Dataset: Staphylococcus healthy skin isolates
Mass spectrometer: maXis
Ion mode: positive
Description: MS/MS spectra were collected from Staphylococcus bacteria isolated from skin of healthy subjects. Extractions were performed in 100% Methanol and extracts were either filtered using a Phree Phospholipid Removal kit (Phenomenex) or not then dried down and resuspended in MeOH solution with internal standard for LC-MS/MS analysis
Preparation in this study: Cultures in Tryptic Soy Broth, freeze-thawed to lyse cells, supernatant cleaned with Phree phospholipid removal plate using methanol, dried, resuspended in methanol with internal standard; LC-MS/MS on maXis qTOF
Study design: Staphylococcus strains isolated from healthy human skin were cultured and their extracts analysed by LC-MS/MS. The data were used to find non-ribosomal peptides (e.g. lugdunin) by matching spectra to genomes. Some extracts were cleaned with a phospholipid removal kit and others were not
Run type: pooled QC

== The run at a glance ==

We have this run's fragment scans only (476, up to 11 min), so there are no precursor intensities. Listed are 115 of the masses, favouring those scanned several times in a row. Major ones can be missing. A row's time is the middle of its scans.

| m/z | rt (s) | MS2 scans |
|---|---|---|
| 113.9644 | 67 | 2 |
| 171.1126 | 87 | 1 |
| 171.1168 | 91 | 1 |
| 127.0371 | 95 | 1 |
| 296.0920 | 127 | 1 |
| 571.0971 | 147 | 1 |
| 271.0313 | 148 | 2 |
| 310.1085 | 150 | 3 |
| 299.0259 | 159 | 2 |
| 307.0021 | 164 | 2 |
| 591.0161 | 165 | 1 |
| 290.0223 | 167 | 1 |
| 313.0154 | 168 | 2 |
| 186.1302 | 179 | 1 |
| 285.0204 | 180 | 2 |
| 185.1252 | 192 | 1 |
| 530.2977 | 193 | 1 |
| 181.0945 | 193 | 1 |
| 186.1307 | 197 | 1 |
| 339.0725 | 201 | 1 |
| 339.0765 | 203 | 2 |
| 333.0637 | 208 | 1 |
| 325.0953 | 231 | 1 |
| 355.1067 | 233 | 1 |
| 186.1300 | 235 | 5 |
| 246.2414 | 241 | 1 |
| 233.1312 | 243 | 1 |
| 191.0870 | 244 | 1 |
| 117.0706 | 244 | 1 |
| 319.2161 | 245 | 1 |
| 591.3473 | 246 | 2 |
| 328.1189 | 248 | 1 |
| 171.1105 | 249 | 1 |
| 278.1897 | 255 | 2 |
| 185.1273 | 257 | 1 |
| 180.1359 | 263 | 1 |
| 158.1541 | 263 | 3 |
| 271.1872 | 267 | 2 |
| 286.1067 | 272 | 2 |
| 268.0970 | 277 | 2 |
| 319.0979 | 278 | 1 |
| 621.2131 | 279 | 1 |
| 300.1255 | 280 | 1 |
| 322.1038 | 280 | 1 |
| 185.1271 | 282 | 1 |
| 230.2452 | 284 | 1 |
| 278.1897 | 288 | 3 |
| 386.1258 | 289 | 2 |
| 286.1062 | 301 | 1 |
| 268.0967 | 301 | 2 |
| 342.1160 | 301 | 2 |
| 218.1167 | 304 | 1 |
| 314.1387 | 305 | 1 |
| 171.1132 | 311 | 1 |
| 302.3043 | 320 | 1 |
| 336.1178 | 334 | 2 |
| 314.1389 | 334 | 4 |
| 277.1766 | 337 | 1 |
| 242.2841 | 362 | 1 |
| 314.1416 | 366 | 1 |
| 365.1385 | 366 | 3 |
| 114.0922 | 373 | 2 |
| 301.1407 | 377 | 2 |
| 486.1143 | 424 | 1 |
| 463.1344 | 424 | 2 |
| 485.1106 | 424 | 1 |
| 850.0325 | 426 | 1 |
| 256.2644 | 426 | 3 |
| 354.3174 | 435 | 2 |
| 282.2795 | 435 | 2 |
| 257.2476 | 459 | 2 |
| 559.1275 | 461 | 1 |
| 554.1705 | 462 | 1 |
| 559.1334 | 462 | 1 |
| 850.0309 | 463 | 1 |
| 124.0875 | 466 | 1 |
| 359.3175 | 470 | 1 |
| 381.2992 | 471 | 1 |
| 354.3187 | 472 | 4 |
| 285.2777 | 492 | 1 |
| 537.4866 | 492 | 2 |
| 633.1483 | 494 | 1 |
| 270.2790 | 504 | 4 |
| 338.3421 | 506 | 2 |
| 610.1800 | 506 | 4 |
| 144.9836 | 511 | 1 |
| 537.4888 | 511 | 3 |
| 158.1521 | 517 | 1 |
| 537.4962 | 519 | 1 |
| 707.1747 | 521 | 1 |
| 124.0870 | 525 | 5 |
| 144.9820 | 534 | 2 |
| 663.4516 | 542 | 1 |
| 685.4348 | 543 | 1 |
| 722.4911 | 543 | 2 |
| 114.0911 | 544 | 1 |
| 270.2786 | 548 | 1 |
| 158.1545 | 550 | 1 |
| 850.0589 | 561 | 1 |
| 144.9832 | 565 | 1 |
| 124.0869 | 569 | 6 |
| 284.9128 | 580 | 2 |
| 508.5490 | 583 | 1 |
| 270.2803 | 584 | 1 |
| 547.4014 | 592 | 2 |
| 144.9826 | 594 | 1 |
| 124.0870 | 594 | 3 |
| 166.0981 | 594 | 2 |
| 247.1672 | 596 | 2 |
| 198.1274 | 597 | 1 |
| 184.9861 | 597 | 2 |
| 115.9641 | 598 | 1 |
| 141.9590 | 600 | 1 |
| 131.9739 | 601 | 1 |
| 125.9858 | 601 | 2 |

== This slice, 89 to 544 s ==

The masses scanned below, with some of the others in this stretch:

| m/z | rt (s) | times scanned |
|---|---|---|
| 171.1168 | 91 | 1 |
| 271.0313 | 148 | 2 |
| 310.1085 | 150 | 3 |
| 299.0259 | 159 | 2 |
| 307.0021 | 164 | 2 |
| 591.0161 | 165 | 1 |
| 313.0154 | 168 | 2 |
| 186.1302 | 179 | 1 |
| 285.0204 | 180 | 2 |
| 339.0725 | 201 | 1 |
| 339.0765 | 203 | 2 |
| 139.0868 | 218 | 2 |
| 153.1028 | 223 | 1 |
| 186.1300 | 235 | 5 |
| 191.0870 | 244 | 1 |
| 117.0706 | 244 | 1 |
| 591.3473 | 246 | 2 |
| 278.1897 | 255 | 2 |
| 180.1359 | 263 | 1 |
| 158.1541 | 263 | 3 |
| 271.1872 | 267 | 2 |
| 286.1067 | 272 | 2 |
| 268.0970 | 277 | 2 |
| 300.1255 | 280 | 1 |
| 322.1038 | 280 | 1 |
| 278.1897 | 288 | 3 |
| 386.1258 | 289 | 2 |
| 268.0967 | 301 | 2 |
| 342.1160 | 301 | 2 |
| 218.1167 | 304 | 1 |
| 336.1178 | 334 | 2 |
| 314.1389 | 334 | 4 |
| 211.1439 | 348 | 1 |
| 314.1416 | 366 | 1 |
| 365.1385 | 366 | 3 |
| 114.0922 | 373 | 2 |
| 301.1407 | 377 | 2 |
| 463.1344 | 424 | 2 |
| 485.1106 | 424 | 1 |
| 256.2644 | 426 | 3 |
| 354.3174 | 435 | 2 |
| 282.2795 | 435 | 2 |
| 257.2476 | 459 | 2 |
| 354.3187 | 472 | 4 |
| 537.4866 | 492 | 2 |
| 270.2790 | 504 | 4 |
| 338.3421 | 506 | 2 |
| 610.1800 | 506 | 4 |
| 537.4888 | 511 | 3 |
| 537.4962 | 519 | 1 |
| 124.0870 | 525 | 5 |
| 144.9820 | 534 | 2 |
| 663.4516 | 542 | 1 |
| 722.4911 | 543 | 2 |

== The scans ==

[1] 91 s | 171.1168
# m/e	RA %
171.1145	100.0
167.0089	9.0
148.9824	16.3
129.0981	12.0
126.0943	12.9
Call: Best ion formula, uncertain: C13H15+. May be an in-source fragment.

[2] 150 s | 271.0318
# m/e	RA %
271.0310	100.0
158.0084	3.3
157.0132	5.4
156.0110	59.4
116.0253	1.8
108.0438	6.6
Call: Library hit: sulfamethizole; C9H10N4O2S2; [M+H]+; Cc1nnc(NS(=O)(=O)c2ccc(N)cc2)s1. (Benzenoids > Benzene and substituted derivatives).
Peak assignments:
108.0438 = C6H6NO+
156.0110 = C6H6NO2S+ (*S(=O)(=O)c1ccc(N)cc1)
158.0084 = C6H8NS2+
271.0310 = C9H11N4O2S2+ (precursor)

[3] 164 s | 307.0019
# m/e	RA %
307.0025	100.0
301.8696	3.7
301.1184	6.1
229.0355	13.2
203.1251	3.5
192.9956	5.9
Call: Sulfachloropyridazine, Nc1ccc(S(=O)(=O)Nc2ccc(Cl)nn2)cc1 or a close isomer (C10H9ClN4O2S, [M+Na]+). This ion alone may not settle the call. (p = 0.93)

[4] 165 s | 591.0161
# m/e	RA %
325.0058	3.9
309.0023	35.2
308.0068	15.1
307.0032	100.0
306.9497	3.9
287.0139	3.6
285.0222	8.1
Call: Elutes with scan 3, and the two masses fit one molecule, C10H9ClN4O2S, as [M+Na]+ there and [2M+Na]+ here. So this ion is probably C20H18Cl2N8NaO4S2+.

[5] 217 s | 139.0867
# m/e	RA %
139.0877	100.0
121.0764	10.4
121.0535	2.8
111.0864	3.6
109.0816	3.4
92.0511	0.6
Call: Likely formula C7H10N2O ([M+H]+, ion C7H11N2O+). (p = 0.91).
Chance of each structure for C7H10N2O [M+H]+:
2,3,3a,4-tetrahydro-1H-indazol-4-ol, OC1C=CC=C2NNCC21 0.37
(5-cyclopropyl-1H-imidazol-2-yl)methanol, OCc1ncc(C2CC2)[nH]1 0.12
5,6-diaminobicyclo[2.2.1]hepta-2,4-dien-1-ol, NC1=C2C=CC(O)(C2)C1N 0.05
something else 0.46
Peak assignments:
92.0511 = C6H6N+ (CH5NO lost)
121.0764 = C7H9N2+ (H2O lost)
139.0877 = C7H11N2O+ (precursor)

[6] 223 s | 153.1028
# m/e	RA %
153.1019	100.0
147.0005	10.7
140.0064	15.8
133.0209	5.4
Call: Best ion formula, uncertain: C8H13N2O+. This scan alone may not settle the call.

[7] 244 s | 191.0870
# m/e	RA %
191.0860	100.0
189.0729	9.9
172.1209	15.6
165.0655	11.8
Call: Best ion formula, uncertain: C15H11+. May be an in-source fragment.

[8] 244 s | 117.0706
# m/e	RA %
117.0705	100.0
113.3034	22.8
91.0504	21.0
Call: Best ion formula, uncertain: C9H9+. May be an in-source fragment.

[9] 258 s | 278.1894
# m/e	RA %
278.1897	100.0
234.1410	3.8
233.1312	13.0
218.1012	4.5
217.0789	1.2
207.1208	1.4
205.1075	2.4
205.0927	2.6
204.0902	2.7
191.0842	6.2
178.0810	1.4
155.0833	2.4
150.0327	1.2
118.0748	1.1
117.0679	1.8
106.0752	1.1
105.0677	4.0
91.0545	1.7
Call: Composition C20H24N+; not identified further. (p = 0.99).
Peak assignments:
91.0545 = C7H7+
117.0679 = C9H9+
191.0842 = C15H11+ (C5H13N lost)
233.1312 = C18H17+ (C2H7N lost)
278.1897 = C20H24N+ (precursor)

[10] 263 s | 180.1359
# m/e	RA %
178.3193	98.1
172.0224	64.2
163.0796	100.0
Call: Best ion formula, uncertain: C9H19NNaO+. This ion alone may not settle the call. Some main peaks are unassigned, so the spectrum may be mixed.

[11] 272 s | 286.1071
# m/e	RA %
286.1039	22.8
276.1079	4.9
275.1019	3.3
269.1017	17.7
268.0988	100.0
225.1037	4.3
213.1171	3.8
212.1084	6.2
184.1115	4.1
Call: [M+H]+ of C16H15NO4, probably Coumarin 343, O=C(O)c1cc2cc3c4c(c2oc1=O)CCCN4CCC3. (p = 0.71). Likely class: Coumarins and derivatives.
Chance of each structure for C16H15NO4 [M+H]+:
Coumarin 343, O=C(O)c1cc2cc3c4c(c2oc1=O)CCCN4CCC3 0.71
something else 0.29
Peak assignments:
184.1115 = C13H14N+
212.1084 = C14H14NO+ (C2H2O3 lost)
268.0988 = C16H14NO3+ (H2O lost)
286.1039 = C16H16NO4+ (precursor)

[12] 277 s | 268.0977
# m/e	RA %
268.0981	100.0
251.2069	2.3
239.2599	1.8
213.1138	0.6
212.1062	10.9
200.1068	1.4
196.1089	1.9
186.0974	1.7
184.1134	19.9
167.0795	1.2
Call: Elutes with scan 11, and the two masses fit one molecule, C16H15NO4, as [M+H]+ there and [M+H-H2O]+ here. So this ion is probably C16H14NO3+.
Peak assignments:
184.1134 = C13H14N+ (C3O3 lost)
212.1062 = C14H14NO+ (C2O2 lost)
268.0981 = C16H14NO3+ (precursor)

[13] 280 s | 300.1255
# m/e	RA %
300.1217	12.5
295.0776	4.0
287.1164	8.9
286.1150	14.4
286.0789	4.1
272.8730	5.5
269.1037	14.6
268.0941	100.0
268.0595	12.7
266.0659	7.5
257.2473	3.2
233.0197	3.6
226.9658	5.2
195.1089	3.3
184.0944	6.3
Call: Likely formula C17H17NO4 ([M+H]+, ion C17H18NO4+). This scan alone may not settle the call. (p = 0.81).
Chance of each structure for C17H17NO4 [M+H]+:
COC(=O)c1cc2cc3c4c(c2oc1=O)CCCN4CCC3 (in silico) 0.17
something else 0.83
Peak assignments:
184.0944 = C9H14NO3+
268.0941 = C16H14NO3+ (CH4O lost)
300.1217 = C17H18NO4+ (precursor)

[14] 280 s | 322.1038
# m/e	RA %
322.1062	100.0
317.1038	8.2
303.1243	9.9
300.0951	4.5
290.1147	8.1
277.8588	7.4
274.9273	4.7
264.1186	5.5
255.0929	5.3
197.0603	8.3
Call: Composition C17H17NNaO4+; not identified further. This ion alone may not settle the call.

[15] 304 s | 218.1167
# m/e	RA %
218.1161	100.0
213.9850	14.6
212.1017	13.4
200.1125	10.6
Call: Best ion formula, uncertain: C13H16NO2+.

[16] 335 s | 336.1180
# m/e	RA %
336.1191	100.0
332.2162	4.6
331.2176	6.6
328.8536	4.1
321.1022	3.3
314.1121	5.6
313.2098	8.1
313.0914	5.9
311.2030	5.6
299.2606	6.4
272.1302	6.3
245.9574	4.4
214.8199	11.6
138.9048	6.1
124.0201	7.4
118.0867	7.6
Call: Composition C18H19NNaO4+; not identified further. This ion alone may not settle the call.

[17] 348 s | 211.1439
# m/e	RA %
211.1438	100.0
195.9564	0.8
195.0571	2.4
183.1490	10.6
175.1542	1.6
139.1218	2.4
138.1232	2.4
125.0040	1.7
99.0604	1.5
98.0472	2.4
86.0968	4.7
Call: Likely formula C11H18N2O2 ([M+H]+, ion C11H19N2O2+). (p = 0.95). Likely class: Carboxylic acids and derivatives.
Chance of each structure for C11H18N2O2 [M+H]+:
Cyclo(proline-leucine), CC(C)CC1NC(=O)C2CCCN2C1=O 0.37
something else 0.63
Peak assignments:
86.0968 = C5H12N+
139.1218 = C8H15N2+ (C3H4O2 lost)
183.1490 = C10H19N2O+ (CO lost)
211.1438 = C11H19N2O2+ (precursor)

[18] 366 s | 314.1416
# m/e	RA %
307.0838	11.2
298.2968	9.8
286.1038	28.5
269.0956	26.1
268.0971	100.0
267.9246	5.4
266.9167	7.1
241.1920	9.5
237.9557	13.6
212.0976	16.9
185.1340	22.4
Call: Best ion formula, uncertain: C18H20NO4+. This scan alone may not settle the call. (p = 0.65).
Chance of each structure for C18H19NO4 [M+H]+:
Coumarin 314, CCOC(=O)c1cc2cc3c4c(c2oc1=O)CCCN4CCC3 0.34
something else 0.66
Peak assignments:
185.1340 = C14H17+
268.0971 = C16H14NO3+ (C2H6O lost)
286.1038 = C16H16NO4+ (C2H4 lost)

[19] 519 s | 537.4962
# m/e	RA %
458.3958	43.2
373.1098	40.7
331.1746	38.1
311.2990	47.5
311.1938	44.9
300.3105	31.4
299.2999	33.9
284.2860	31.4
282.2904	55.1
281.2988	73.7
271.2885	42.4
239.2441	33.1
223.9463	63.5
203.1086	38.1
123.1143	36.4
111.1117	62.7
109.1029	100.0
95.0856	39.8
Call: By mass alone: 109.1029 C8H13+.

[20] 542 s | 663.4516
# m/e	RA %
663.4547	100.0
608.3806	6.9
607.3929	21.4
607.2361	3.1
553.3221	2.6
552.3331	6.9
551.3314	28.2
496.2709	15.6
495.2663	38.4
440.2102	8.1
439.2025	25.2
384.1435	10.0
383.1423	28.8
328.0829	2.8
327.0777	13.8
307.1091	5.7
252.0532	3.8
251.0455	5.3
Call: C42H63O4P, [M+H]+: Tris(2,4-di-tert-butylphenyl)phosphate or an isomer (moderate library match). CC(C)(C)c1ccc(OP(=O)(Oc2ccc(C(C)(C)C)cc2C(C)(C)C)Oc2ccc(C(C)(C)C)cc2C(C)(C)C)c(C(C)(C)C)c1. (Organic phosphoric acids and derivatives).
Peak assignments:
383.1423 = C22H24O4P+
439.2025 = C26H32O4P+
495.2663 = C30H40O4P+
551.3314 = C34H48O4P+
607.3929 = C38H56O4P+ (C4H8 lost)
663.4547 = C42H64O4P+ (precursor)

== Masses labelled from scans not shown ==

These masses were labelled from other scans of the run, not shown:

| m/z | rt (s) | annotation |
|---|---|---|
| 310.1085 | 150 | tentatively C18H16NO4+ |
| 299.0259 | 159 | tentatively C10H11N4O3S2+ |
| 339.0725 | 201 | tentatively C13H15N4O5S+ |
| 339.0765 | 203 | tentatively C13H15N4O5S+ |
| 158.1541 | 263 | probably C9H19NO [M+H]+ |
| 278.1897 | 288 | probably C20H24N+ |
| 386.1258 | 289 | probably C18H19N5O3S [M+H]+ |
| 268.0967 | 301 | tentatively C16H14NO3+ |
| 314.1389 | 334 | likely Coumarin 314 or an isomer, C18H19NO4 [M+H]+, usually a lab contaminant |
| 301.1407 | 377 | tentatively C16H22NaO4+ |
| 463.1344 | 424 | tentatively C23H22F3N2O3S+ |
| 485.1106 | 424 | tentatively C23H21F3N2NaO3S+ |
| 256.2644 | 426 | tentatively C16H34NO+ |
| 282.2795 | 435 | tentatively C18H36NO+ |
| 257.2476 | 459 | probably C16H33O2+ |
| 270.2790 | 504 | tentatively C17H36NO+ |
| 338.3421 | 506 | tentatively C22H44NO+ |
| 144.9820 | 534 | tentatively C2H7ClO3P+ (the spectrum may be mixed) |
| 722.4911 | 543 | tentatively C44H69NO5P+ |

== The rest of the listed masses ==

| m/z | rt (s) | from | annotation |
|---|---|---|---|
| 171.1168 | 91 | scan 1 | tentatively C13H15+ |
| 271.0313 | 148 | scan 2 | putatively sulfamethizole, C9H10N4O2S2 [M+H]+, often an added standard |
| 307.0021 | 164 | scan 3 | likely Sulfachloropyridazine or an isomer, C10H9ClN4O2S [M+Na]+, often an added standard |
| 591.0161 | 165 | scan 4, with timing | probably [2M+Na]+ of the molecule that gives 307.0021 (likely Sulfachloropyridazine or an isomer), often an added standard |
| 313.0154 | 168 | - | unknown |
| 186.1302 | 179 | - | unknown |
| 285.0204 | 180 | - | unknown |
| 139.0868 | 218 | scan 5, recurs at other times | probably C7H10N2O [M+H]+ (perhaps background, or a peak's tail) |
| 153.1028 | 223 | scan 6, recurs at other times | tentatively C8H13N2O+ (perhaps background, or a peak's tail) |
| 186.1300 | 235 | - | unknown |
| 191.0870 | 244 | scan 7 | tentatively C15H11+ |
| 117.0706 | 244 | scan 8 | tentatively C9H9+ |
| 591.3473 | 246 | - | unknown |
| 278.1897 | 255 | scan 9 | C20H24N+ |
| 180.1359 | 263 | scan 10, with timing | probably [M+Na]+ of the molecule that gives 158.1541 (C9H19NO) |
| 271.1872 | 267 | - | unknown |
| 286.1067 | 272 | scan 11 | likely Coumarin 343, C16H15NO4 [M+H]+, usually a lab contaminant |
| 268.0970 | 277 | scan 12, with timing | probably [M+H-H2O]+ of the molecule that gives 286.1067 (likely Coumarin 343), usually a lab contaminant |
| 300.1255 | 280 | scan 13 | probably C17H17NO4 [M+H]+ |
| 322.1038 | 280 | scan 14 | probably C17H17NNaO4+ |
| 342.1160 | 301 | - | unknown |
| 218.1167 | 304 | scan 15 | tentatively C13H16NO2+ |
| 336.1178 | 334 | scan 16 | probably C18H19NNaO4+ |
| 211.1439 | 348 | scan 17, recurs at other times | probably C11H18N2O2 [M+H]+ (perhaps background, or a peak's tail) |
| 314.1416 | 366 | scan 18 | tentatively C18H20NO4+ |
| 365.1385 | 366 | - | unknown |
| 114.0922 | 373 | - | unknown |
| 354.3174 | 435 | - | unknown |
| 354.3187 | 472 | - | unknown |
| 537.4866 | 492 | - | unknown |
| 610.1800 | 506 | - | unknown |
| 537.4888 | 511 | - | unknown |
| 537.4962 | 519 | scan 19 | unknown |
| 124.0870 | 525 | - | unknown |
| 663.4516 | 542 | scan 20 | tentatively Tris(2,4-di-tert-butylphenyl)phosphate or an isomer, C42H63O4P [M+H]+, usually a lab contaminant |

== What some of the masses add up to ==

- At 164 s, 2 masses probably come from one molecule, likely Sulfachloropyridazine or an isomer (C10H9ClN4O2S), often an added standard: 307.0021 [M+Na]+ and 591.0161 [2M+Na]+.
- At 263 s, 2 masses probably come from one molecule, C9H19NO: 158.1541 [M+H]+ and 180.1359 [M+Na]+.
- At 272 s, 2 masses probably come from one molecule, likely Coumarin 343 (C16H15NO4), usually a lab contaminant: 286.1067 [M+H]+ and 268.0970 [M+H-H2O]+.